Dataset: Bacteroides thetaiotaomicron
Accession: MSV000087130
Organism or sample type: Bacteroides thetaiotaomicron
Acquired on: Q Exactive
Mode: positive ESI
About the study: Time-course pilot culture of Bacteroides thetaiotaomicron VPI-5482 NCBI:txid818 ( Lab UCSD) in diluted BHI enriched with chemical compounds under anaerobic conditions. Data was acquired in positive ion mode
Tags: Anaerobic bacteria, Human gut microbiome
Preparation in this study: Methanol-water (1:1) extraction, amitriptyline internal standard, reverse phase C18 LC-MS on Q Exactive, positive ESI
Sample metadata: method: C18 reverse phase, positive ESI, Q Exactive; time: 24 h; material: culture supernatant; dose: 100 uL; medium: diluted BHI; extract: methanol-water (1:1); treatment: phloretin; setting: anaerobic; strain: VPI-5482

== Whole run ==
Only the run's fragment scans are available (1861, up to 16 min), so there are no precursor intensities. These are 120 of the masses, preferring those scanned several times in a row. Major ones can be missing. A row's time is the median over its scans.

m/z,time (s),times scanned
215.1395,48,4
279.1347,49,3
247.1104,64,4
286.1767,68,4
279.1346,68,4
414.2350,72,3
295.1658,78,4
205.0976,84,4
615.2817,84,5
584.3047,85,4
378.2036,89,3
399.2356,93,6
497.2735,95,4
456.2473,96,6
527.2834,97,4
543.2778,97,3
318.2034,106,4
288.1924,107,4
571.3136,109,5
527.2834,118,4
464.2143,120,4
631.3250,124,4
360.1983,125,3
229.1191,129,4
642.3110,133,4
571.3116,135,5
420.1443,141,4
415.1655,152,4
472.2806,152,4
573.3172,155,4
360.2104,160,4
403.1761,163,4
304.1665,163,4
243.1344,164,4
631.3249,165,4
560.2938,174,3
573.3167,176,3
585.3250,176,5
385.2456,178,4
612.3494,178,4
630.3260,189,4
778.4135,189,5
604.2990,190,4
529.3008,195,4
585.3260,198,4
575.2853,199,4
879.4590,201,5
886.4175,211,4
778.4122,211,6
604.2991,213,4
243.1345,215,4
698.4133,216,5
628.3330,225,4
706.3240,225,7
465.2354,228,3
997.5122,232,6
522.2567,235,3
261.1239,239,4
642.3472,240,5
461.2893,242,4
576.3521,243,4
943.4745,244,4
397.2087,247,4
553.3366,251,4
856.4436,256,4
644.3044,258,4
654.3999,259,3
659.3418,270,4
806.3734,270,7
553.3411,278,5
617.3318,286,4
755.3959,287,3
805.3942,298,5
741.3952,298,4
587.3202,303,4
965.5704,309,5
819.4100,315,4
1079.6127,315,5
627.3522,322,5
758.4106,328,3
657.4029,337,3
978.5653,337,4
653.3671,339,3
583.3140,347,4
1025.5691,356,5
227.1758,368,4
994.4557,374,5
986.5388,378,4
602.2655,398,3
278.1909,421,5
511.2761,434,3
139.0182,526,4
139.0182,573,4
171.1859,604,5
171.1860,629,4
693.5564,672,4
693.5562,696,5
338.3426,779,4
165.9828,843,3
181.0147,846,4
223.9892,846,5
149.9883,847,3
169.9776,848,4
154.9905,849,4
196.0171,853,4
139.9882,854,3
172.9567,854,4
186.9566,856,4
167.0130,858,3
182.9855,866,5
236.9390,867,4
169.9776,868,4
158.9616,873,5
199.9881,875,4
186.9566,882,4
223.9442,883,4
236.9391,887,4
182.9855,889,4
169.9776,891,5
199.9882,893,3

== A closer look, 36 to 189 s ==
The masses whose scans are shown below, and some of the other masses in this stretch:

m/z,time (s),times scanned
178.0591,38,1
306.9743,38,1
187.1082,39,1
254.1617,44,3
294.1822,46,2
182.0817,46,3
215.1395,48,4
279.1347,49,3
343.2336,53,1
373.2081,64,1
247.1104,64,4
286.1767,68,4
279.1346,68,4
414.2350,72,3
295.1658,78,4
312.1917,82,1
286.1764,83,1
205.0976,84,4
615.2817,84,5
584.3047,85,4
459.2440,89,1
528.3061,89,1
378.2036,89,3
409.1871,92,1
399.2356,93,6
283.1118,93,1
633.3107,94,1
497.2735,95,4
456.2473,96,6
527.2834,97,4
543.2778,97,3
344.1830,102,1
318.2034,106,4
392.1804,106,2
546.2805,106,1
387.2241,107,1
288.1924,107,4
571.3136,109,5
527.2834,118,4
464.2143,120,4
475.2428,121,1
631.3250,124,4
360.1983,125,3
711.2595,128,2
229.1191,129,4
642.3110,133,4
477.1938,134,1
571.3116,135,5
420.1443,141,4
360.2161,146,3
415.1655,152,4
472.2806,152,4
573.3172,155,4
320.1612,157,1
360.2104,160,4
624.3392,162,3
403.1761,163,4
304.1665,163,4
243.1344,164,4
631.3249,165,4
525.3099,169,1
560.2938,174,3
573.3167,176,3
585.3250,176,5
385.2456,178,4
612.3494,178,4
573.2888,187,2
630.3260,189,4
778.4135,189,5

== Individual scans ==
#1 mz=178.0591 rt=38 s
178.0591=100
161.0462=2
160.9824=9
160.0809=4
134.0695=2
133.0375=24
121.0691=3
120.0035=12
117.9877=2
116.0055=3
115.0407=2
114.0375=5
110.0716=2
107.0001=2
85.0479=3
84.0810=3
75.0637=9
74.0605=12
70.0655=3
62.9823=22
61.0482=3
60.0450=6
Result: Losses from the precursor: CH3NO to 133.0375. Ion formula C6H9N3NaO2+; adduct and structure open. Another ion of the same compound would help confirm this.

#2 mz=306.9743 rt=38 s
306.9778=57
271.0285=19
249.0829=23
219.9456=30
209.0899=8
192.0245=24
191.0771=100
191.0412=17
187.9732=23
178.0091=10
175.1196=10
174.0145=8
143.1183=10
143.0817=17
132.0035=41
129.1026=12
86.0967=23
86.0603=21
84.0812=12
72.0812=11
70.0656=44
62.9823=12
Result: By mass alone: 86.0967 C5H12N+, 86.0603 C4H8NO+, 84.0812 C5H10N+, 72.0812 C4H10N+, 70.0656 C4H8N+. Formula: undetermined. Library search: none.

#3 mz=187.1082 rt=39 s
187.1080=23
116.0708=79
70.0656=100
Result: [M+H]+ of C8H14N2O3; a weak lead is Alanyl-proline, CC(N)C(=O)N1CCCC1C(=O)O or something close to it. Likely class: Carboxylic acids and derivatives.

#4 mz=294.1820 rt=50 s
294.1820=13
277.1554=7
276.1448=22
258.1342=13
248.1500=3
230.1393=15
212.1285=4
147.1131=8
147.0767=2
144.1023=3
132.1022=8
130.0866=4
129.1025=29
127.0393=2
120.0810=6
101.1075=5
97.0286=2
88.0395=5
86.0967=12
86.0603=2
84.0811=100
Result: [M+H]+ of C15H23N3O3; a weak lead is Lysylphenylalanine, NCCCCC(N)C(=O)NC(Cc1ccccc1)C(=O)O or something close to it. Likely class: Carboxylic acids and derivatives.

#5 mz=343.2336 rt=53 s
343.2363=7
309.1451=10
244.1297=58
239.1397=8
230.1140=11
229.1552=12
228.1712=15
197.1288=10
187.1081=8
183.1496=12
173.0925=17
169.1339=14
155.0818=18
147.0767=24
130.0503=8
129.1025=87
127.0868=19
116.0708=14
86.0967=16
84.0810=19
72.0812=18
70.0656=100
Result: [M+H]+ of C16H30N4O4; a weak lead is Lys-Val-Pro, CC(C)C(NC(=O)C(N)CCCCN)C(=O)N1CCCC1C(=O)O or something close to it. Likely class: Carboxylic acids and derivatives.

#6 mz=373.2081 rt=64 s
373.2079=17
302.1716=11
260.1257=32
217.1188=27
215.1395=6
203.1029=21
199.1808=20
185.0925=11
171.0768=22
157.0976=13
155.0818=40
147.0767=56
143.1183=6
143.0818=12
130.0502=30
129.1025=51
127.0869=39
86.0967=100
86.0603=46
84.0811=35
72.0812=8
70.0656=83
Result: C16H29N4O6+; most likely C16H28N4O6 as [M+H]+. No structure assigned.

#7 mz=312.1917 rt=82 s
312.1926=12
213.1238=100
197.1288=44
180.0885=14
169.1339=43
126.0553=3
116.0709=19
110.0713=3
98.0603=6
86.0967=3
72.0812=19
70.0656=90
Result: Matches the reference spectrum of Val-pro-pro. Formula C15H25N3O4, ion [M+H]+, structure CC(C)C(N)C(=O)N1CCCC1C(=O)N1CCCC1C(=O)O. Class: Polypeptides.

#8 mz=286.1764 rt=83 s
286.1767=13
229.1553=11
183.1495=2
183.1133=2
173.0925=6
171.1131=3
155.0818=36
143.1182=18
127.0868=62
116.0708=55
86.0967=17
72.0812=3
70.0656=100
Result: C13H24N3O4+; most likely C13H23N3O4 as [M+H]+. No structure assigned.
Candidates for C13H23N3O4 [M+H]+, with the chance of each: Gly-Pro-Ile, CCC(C)C(NC(=O)C1CCCN1C(=O)CN)C(=O)O, p=0.16 | Gly-Pro-Leu, CC(C)CC(NC(=O)C1CCCN1C(=O)CN)C(=O)O, p=0.10 | other, p=0.74

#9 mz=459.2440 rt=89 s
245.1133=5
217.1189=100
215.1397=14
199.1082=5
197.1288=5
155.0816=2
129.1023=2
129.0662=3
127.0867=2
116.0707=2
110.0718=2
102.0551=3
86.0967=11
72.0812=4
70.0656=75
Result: Ion formula C20H35N4O8+; adduct and structure open. Likely class: Polypeptides.

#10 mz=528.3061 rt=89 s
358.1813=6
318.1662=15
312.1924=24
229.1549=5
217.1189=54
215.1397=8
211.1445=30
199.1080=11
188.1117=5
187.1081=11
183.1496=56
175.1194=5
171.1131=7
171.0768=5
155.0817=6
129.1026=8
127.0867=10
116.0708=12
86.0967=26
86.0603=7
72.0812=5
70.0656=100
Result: C24H42N5O8+; most likely C24H41N5O8 as [M+H]+. No structure assigned. Likely class: Polypeptides.

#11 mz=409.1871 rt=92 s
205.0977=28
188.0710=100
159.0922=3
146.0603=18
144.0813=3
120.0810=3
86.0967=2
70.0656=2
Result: Ion formula C22H25N4O4+; adduct and structure open. Likely class: Indoles and derivatives.

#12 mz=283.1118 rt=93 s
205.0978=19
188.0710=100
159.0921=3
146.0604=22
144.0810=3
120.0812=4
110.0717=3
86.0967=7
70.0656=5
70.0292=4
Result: Best formula C13H18N2O3S as [M+H]+; not identified further.

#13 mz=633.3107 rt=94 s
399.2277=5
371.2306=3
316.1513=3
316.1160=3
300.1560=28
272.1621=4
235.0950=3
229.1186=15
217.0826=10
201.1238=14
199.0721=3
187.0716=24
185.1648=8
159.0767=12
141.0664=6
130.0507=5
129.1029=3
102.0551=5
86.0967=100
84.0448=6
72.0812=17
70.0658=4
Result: C26H45N6O12+; most likely C26H44N6O12 as [M+H]+. No structure assigned. Likely class: Carboxylic acids and derivatives.
Candidates for C26H44N6O12 [M+H]+, with the chance of each: CCC(C)C(NC(=O)C(CCC(=O)O)NC(=O)CN)C(=O)NC(C(=O)NC(CCC(=O)O)C(=O)NC(CO)C(=O)O)C(C)C (in silico), p=0.15 | other, p=0.85

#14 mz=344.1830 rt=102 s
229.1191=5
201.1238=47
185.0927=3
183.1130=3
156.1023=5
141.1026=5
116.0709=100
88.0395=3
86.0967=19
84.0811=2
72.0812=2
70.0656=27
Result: [M+H]+ of C15H25N3O6; a weak lead is Asp-Ile-Pro, CCC(C)C(NC(=O)C(N)CC(=O)O)C(=O)N1CCCC1C(=O)O or something close to it. Likely class: Carboxylic acids and derivatives.

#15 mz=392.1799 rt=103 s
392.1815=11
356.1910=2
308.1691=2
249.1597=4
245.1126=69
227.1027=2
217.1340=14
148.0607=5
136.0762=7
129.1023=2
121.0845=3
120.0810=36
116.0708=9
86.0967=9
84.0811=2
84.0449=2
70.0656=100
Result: Ion formula C17H27N3NaO6+; adduct and structure open. Another ion of the same compound would help confirm this.

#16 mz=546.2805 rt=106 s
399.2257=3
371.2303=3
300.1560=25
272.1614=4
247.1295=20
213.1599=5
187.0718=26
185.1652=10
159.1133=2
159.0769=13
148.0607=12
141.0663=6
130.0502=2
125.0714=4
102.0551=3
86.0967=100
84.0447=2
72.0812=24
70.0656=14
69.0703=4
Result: C23H40N5O10+; most likely C23H39N5O10 as [M+H]+. No structure assigned. Likely class: Carboxylic acids and derivatives.
Candidates for C23H39N5O10 [M+H]+, with the chance of each: CCC(C)C(NC(=O)C(CCC(=O)O)NC(=O)CN)C(=O)NC(C(=O)NC(CCC(=O)O)C(=O)O)C(C)C (in silico), p=0.13 | other, p=0.87

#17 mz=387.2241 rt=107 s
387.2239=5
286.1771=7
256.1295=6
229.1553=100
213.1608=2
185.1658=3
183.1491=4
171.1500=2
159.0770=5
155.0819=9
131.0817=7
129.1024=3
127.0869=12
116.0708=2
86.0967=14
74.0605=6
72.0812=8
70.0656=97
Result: C17H31N4O6+; most likely C17H30N4O6 as [M+H]+. No structure assigned. Likely class: Polypeptides.
Candidates for C17H30N4O6 [M+H]+, with the chance of each: CCC(C)C(NC(=O)C1CCCN1C(=O)CNC(=O)C(N)C(C)O)C(=O)O (in silico), p=0.08 | CC(C)CC(NC(=O)C1CCCN1C(=O)CNC(=O)C(N)C(C)O)C(=O)O (in silico), p=0.05 | other, p=0.87

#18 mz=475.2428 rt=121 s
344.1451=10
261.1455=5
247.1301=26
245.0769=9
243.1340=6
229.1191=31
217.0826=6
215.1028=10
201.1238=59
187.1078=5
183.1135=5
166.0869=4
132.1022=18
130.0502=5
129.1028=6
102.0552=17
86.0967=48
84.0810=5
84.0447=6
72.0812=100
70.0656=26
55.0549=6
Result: C20H35N4O9+; most likely C20H34N4O9 as [M+H]+. No structure assigned. Likely class: Polypeptides.

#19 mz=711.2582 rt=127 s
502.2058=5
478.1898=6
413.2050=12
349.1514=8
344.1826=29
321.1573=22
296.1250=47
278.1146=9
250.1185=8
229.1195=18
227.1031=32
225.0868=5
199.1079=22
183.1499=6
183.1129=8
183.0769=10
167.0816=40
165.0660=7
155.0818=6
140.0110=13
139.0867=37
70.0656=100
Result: Level 4: C27H42N4O18 | [M+H]+.

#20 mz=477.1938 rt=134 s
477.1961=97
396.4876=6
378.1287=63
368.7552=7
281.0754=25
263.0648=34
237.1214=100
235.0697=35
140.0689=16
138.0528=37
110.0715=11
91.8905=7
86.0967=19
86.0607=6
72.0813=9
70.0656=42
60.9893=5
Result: By mass alone: 110.0715 C5H8N3+, 86.0967 C5H12N+, 86.0607 C4H8NO+, 72.0813 C4H10N+, 70.0656 C4H8N+. Formula: undetermined. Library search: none.

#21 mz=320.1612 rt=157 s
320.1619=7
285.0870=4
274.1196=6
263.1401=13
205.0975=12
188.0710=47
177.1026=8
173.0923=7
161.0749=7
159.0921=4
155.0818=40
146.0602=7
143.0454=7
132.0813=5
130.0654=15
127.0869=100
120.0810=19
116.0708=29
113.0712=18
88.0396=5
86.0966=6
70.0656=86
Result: Ion formula C16H22N3O4+; adduct and structure open.

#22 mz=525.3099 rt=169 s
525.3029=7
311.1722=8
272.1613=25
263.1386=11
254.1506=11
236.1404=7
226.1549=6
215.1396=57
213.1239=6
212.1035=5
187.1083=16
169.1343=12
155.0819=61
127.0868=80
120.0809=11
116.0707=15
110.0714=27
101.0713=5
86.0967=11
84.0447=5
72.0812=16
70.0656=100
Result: By mass alone: 155.0819 C7H11N2O2+, 127.0868 C6H11N2O+, 110.0714 C5H8N3+, 72.0812 C4H10N+, 70.0656 C4H8N+. Formula: undetermined. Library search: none.

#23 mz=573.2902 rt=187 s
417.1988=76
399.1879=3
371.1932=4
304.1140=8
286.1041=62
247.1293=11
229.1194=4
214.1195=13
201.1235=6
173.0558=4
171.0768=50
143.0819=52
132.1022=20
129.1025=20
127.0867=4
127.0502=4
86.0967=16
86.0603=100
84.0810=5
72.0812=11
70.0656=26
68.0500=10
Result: C24H41N6O10+; most likely C24H40N6O10 as [M+H]+. No structure assigned.

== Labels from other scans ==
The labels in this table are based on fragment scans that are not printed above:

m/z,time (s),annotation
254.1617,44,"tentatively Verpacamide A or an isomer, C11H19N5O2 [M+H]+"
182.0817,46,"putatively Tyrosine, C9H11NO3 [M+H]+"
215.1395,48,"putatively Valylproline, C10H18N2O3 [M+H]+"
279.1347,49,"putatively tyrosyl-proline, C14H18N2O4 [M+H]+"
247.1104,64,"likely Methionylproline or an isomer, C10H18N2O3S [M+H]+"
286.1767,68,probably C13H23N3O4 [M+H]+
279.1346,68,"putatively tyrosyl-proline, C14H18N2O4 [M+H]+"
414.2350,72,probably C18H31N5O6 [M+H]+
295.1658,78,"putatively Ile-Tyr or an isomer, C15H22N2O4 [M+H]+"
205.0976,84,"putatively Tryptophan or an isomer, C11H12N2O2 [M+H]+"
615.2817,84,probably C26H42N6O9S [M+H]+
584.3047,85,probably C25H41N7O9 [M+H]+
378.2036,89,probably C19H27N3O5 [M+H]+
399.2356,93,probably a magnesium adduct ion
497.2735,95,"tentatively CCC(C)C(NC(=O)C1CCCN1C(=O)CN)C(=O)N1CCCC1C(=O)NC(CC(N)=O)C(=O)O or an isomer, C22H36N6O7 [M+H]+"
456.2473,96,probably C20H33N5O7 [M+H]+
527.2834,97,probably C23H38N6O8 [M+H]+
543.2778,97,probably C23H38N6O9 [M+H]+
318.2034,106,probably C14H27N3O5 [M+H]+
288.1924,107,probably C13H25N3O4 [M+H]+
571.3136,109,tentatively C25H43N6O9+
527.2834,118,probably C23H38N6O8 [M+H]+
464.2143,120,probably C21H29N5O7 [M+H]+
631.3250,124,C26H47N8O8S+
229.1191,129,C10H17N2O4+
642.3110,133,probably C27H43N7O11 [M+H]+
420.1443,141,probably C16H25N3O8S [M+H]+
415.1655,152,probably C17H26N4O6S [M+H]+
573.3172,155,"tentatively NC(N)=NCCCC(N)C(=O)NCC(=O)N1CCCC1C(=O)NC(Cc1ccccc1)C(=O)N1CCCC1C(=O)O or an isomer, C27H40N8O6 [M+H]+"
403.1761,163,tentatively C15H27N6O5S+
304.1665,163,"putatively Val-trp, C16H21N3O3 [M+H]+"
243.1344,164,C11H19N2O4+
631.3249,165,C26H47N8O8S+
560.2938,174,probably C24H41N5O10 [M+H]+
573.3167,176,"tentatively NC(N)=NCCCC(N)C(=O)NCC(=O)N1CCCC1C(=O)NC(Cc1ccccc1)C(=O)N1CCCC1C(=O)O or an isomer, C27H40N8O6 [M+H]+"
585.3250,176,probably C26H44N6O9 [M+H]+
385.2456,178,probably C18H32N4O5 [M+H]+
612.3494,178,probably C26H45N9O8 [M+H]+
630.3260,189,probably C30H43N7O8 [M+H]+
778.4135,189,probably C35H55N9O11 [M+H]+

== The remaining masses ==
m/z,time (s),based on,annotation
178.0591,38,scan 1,probably C6H9N3NaO2+
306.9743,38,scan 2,not assigned
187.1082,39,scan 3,"tentatively Alanyl-proline or an isomer, C8H14N2O3 [M+H]+"
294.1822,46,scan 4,"tentatively Lysylphenylalanine or an isomer, C15H23N3O3 [M+H]+"
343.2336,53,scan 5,"tentatively Lys-Val-Pro or an isomer, C16H30N4O4 [M+H]+"
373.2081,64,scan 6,probably C16H28N4O6 [M+H]+
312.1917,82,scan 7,"putatively Val-pro-pro, C15H25N3O4 [M+H]+"
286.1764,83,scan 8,probably C13H23N3O4 [M+H]+
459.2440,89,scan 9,C20H35N4O8+
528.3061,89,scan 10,probably C24H41N5O8 [M+H]+
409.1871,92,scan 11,C22H25N4O4+
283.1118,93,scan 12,probably C13H18N2O3S [M+H]+
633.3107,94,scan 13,probably C26H44N6O12 [M+H]+
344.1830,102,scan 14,"tentatively Asp-Ile-Pro or an isomer, C15H25N3O6 [M+H]+"
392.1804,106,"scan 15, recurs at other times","probably C17H27N3NaO6+ (perhaps background, or a peak's tail)"
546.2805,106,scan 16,probably C23H39N5O10 [M+H]+
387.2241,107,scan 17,probably C17H30N4O6 [M+H]+
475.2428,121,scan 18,probably C20H34N4O9 [M+H]+
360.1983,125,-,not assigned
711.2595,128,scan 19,probably C27H42N4O18 [M+H]+
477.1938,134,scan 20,not assigned
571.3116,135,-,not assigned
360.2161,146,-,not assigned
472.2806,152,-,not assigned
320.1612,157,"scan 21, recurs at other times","C16H22N3O4+ (perhaps background, or a peak's tail)"
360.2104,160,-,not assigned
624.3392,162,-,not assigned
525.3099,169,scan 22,not assigned
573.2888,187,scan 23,probably C24H40N6O10 [M+H]+